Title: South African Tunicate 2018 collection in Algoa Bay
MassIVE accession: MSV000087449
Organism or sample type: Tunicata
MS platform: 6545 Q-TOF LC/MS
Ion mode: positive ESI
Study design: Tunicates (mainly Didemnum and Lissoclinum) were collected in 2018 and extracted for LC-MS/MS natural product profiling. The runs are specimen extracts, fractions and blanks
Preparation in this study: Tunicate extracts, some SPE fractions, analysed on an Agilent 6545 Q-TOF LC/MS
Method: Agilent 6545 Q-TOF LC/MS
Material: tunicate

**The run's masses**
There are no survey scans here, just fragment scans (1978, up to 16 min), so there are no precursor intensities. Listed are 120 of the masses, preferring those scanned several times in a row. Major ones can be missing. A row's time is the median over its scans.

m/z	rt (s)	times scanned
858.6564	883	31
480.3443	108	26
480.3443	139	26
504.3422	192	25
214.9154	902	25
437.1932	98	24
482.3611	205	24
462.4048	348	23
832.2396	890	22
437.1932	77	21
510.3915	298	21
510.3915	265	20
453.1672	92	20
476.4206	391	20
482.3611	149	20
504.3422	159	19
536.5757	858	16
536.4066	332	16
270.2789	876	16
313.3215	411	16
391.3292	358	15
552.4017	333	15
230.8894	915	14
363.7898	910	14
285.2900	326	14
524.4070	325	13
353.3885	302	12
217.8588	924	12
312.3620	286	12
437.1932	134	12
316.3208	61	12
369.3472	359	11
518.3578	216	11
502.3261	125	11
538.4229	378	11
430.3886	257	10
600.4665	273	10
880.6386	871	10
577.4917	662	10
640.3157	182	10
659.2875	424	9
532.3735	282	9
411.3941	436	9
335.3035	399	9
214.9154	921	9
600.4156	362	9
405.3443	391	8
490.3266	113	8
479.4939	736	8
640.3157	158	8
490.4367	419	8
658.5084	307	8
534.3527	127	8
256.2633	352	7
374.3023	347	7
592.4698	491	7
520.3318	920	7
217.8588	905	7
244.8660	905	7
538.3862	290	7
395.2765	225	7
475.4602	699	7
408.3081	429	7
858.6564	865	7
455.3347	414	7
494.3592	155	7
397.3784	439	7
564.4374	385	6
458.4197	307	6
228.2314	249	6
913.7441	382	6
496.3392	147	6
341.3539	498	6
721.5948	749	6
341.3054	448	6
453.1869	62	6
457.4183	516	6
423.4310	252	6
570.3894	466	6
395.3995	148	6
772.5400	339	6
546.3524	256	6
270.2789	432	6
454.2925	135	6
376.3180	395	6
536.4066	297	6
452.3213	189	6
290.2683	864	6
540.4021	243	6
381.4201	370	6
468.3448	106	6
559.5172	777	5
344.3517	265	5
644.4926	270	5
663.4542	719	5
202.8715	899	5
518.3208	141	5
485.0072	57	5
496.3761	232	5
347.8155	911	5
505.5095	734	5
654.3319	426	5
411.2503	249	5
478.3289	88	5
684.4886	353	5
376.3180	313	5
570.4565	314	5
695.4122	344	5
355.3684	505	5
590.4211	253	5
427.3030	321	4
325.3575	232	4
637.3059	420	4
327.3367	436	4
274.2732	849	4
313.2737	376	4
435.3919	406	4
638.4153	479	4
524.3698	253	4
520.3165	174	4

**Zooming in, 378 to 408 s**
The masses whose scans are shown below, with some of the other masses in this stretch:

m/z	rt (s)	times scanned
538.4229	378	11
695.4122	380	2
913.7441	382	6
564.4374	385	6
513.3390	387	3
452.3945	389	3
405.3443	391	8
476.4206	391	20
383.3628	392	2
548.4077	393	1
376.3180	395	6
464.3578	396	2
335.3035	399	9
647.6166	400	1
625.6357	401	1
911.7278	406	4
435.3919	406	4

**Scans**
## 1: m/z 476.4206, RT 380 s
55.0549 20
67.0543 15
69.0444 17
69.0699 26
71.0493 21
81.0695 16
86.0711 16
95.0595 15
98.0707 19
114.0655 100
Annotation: Ion formula probably C29H54N3O2+. A better scan would help confirm this.
Annotated peaks: 55.0549 C4H7+; 67.0543 C5H7+; 69.0444 C3H5N2+; 69.0699 C5H9+; 71.0493 C4H7O+; 81.0695 C6H9+; 86.0711 C3H8N3+; 95.0595 C5H7N2+; 98.0707 C4H8N3+; 114.0655 C4H8N3O+

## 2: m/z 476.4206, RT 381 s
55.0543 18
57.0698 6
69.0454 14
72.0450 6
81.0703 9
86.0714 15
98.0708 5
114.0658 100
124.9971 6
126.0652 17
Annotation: Ion formula probably C29H54N3O2+. A better scan would help confirm this.
Annotated peaks: 55.0543 C4H7+; 57.0698 C4H9+; 72.0450 C3H6NO+; 81.0703 C6H9+; 86.0714 C3H8N3+; 98.0708 C4H8N3+; 114.0658 C4H8N3O+; 126.0652 C5H8N3O+

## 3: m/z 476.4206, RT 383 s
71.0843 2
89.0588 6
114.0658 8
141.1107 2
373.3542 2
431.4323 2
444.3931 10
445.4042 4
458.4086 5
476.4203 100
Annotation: Ion formula probably C29H54N3O2+.
Annotated peaks: 71.0843 C5H11+; 114.0658 C4H8N3O+; 373.3542 C25H45N2+; 444.3931 C28H50N3O+; 458.4086 C29H52N3O+; 476.4203 C29H54N3O2+ precursor

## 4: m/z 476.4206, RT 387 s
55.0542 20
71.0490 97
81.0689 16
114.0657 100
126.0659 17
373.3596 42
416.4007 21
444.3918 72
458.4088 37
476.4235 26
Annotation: Ion formula probably C29H54N3O2+.
Annotated peaks: 55.0542 C4H7+; 71.0490 C4H7O+; 81.0689 C6H9+; 114.0657 C4H8N3O+; 126.0659 C5H8N3O+; 444.3918 C28H50N3O+; 458.4088 C29H52N3O+; 476.4235 C29H54N3O2+ precursor

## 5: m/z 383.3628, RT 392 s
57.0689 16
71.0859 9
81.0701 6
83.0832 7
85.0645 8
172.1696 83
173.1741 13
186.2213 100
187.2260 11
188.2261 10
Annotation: Likely formula C23H46N2O2 ([M+H]+, ion C23H47N2O2+).
Annotated peaks: 57.0689 C4H9+; 71.0859 C5H11+; 81.0701 C6H9+; 85.0645 C5H9O+; 172.1696 C10H22NO+; 186.2213 C12H28N+

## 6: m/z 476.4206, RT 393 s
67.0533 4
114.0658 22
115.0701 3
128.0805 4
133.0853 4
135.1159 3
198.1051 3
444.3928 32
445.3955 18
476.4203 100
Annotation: Ion formula probably C29H54N3O2+. A better scan would help confirm this.
Annotated peaks: 67.0533 C5H7+; 114.0658 C4H8N3O+; 128.0805 C5H10N3O+; 135.1159 C10H15+; 444.3928 C28H50N3O+; 476.4203 C29H54N3O2+ precursor

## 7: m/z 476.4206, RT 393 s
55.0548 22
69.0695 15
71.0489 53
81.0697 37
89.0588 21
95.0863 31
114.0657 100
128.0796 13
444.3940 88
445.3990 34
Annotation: Ion formula probably C29H54N3O2+.
Annotated peaks: 55.0548 C4H7+; 69.0695 C5H9+; 71.0489 C4H7O+; 81.0697 C6H9+; 114.0657 C4H8N3O+; 444.3940 C28H50N3O+

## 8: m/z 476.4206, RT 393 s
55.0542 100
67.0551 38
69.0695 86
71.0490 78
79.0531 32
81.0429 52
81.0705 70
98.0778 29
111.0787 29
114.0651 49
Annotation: Ion formula probably C29H54N3O2+. A better scan would help confirm this.
Annotated peaks: 55.0542 C4H7+; 69.0695 C5H9+; 71.0490 C4H7O+; 79.0531 C6H7+; 81.0705 C6H9+; 114.0651 C4H8N3O+

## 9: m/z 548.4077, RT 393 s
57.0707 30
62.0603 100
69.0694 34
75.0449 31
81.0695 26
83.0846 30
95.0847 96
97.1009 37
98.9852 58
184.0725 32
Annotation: Ion formula probably C29H59NO6P+.
Annotated peaks: 62.0603 C2H8NO+; 69.0694 C5H9+; 81.0695 C6H9+; 83.0846 C6H11+; 95.0847 C7H11+; 97.1009 C7H13+; 184.0725 C5H15NO4P+

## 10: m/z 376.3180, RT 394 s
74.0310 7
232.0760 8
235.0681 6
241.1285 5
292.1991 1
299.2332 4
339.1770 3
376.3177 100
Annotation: Ion formula probably C22H43NNaO2+. Another ion of the same compound would help confirm this.

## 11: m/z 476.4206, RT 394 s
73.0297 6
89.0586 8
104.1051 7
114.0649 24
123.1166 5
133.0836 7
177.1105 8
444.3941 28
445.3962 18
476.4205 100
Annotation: Ion formula probably C29H54N3O2+. A better scan would help confirm this.
Annotated peaks: 114.0649 C4H8N3O+; 123.1166 C9H15+; 444.3941 C28H50N3O+; 476.4205 C29H54N3O2+ precursor

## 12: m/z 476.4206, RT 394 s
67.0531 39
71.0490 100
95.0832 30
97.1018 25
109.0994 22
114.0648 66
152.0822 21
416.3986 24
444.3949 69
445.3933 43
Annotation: Ion formula probably C29H54N3O2+. A better scan would help confirm this.
Annotated peaks: 67.0531 C5H7+; 71.0490 C4H7O+; 114.0648 C4H8N3O+; 152.0822 C9H12O2+•; 416.3986 C27H50N3+; 444.3949 C28H50N3O+

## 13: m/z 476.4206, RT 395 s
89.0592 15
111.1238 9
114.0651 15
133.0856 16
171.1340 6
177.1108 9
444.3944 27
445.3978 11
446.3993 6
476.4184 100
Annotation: Ion formula probably C29H54N3O2+. A better scan would help confirm this.

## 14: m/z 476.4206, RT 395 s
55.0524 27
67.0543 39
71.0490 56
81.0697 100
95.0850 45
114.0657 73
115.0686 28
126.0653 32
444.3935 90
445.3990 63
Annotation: Ion formula probably C29H54N3O2+. A better scan would help confirm this.
Annotated peaks: 67.0543 C5H7+; 71.0490 C4H7O+; 81.0697 C6H9+; 95.0850 C7H11+; 114.0657 C4H8N3O+; 126.0653 C5H8N3O+; 444.3935 C28H50N3O+; 445.3990 C28H51N3O+•

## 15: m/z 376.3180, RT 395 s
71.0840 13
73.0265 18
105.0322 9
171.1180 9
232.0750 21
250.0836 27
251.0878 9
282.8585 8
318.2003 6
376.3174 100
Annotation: Ion formula probably C22H43NNaO2+. Another ion of the same compound would help confirm this.

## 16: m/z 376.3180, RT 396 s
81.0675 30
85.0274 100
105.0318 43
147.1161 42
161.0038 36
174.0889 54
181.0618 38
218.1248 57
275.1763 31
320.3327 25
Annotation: Ion formula probably C22H43NNaO2+. Another ion of the same compound would help confirm this.

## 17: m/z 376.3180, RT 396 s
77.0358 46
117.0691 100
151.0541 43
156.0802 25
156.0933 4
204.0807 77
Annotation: Ion formula C22H43NNaO2+; adduct and structure open. Another ion of the same compound would help confirm this.

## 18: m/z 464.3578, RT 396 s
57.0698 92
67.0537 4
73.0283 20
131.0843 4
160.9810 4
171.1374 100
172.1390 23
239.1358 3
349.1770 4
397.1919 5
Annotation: Likely Tetraethylene glycol di(2-ethylhexanoate), CCCCC(CC)C(=O)OCCOCCOCCOCCOC(=O)C(CC)CCCC (C24H46O7, [M+NH4]+).
Annotated peaks: 57.0698 C4H9+ (piece *CCCC); 73.0283 C3H5O2+; 131.0843 C10H11+; 171.1374 C10H19O2+ (piece *CCOC(=O)C(CC)CCCC)
Ranked candidates for C24H46O7 [M+NH4]+: Tetraethylene glycol di(2-ethylhexanoate), CCCCC(CC)C(=O)OCCOCCOCCOCCOC(=O)C(CC)CCCC: 89%; none of these: 11%

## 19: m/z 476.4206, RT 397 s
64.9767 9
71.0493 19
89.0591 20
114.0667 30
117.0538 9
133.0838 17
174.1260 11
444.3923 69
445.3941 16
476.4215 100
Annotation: Ion formula probably C29H54N3O2+. A better scan would help confirm this.
Annotated peaks: 71.0493 C4H7O+; 174.1260 C12H16N+; 444.3923 C28H50N3O+; 476.4215 C29H54N3O2+ precursor

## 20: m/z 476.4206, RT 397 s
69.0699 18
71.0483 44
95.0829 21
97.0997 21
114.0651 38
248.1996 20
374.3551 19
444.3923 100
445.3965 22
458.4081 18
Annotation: Ion formula probably C29H54N3O2+. A better scan would help confirm this.
Annotated peaks: 69.0699 C5H9+; 71.0483 C4H7O+; 114.0651 C4H8N3O+; 248.1996 C16H26NO+; 444.3923 C28H50N3O+; 458.4081 C29H52N3O+

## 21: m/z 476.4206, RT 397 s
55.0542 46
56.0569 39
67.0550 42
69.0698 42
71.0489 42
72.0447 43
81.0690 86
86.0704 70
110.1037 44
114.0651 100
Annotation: Ion formula probably C29H54N3O2+. A better scan would help confirm this.
Annotated peaks: 55.0542 C4H7+; 69.0698 C5H9+; 71.0489 C4H7O+; 72.0447 C3H6NO+; 81.0690 C6H9+; 86.0704 C3H8N3+; 114.0651 C4H8N3O+

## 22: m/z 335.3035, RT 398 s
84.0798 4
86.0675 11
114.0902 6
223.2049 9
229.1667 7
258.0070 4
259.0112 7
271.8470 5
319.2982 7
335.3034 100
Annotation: Ion formula C19H40N2NaO+; adduct and structure open. Another ion of the same compound would help confirm this.

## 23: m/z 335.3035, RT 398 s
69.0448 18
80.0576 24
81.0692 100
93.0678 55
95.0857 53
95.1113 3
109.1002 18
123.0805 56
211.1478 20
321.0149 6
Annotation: Likely formula C19H40N2O ([M+Na]+, ion C19H40N2NaO+). Another ion of the same compound would help confirm this.
Annotated peaks: 69.0448 C3H5N2+; 81.0692 C6H9+; 95.0857 C7H11+; 109.1002 C8H13+; 123.0805 C8H11O+

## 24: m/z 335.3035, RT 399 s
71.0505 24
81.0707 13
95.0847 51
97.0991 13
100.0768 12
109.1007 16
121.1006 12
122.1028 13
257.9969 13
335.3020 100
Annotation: Ion formula C19H40N2NaO+; adduct and structure open. Another ion of the same compound would help confirm this.

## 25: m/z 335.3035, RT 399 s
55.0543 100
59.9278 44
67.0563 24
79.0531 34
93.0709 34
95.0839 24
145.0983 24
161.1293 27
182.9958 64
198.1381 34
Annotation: Ion formula probably C19H40N2NaO+. Another ion of the same compound would help confirm this.

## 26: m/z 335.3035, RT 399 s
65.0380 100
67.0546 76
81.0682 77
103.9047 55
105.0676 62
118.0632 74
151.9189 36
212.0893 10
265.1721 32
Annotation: Ion formula C19H40N2NaO+; adduct and structure open. Another ion of the same compound would help confirm this.

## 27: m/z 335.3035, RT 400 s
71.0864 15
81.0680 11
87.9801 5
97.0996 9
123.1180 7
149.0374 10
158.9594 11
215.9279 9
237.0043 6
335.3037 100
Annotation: Ion formula C19H40N2NaO+; adduct and structure open. Another ion of the same compound would help confirm this.

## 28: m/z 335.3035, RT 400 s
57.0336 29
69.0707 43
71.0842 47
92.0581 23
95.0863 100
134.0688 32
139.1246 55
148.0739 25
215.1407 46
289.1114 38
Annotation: Ion formula C19H40N2NaO+; adduct and structure open. Another ion of the same compound would help confirm this.

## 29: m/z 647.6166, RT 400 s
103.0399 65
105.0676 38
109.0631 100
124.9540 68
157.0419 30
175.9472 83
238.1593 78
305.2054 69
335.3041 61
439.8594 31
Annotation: Elutes with scan 23, and the two masses fit one molecule, C19H40N2O, as [M+Na]+ there and [2M+Na]+ here. The ion is then C38H80N4NaO2+.

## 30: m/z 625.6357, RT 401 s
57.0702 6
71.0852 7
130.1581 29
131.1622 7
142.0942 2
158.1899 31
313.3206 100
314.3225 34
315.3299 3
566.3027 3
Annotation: Appears at about the same time as scan 23, and together they fit one molecule, C19H40N2O, as [M+Na]+ there and [2M+H]+ here. That would make the ion C38H81N4O2+.
Annotated peaks: 57.0702 C4H9+; 71.0852 C5H11+; 130.1581 C8H20N+; 158.1899 C10H24N+; 313.3206 C19H41N2O+

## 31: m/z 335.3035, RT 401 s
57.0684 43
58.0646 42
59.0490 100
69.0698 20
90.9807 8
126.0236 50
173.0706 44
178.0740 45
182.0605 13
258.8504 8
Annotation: Ion formula C19H40N2NaO+; adduct and structure open. Another ion of the same compound would help confirm this.

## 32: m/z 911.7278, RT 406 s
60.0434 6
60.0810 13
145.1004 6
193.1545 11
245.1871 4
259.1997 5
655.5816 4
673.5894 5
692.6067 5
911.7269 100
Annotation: By mass alone: 145.1004 C11H13+, 60.0810 C3H10N+, 60.0434 C2H6NO+.

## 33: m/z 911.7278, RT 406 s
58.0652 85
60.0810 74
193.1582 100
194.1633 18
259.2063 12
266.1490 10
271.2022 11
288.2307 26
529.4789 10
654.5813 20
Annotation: By mass alone: 60.0810 C3H10N+, 58.0652 C3H8N+.

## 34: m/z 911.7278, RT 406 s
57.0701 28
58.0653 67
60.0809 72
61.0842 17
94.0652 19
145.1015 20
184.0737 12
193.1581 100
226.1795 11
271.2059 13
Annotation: By mass alone: 94.0652 C6H8N+, 60.0809 C3H10N+, 58.0653 C3H8N+, 57.0701 C4H9+.

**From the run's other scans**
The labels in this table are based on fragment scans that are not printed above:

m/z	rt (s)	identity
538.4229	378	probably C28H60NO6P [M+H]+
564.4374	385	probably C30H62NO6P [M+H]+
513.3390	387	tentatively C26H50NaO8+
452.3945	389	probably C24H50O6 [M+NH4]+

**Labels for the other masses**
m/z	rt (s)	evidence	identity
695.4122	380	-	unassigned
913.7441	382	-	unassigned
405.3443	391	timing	probably [M+Na]+ of the molecule that gives 383.3628 (C23H46N2O2)
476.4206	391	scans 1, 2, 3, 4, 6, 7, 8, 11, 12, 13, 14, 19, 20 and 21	tentatively C29H54N3O2+
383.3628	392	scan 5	probably C23H46N2O2 [M+H]+
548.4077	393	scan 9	tentatively C29H59NO6P+
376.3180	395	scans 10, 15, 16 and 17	tentatively C22H43NNaO2+
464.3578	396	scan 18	likely Tetraethylene glycol di(2-ethylhexanoate), C24H46O7 [M+NH4]+, usually a lab contaminant
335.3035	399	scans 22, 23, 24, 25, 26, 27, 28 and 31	probably C19H40N2O [M+Na]+
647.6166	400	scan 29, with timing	probably [2M+Na]+ of the molecule that gives 335.3035 (C19H40N2O)
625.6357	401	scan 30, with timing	probably [2M+H]+ of the molecule that gives 335.3035 (C19H40N2O)
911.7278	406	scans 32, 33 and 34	unassigned
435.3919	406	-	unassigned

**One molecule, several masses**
- At 392 s, 2 masses probably come from one molecule, C23H46N2O2: 383.3628 [M+H]+ and 405.3443 [M+Na]+.
- At 399 s, 3 masses probably come from one molecule, C19H40N2O: 335.3035 [M+Na]+, 625.6357 [2M+H]+ and 647.6166 [2M+Na]+.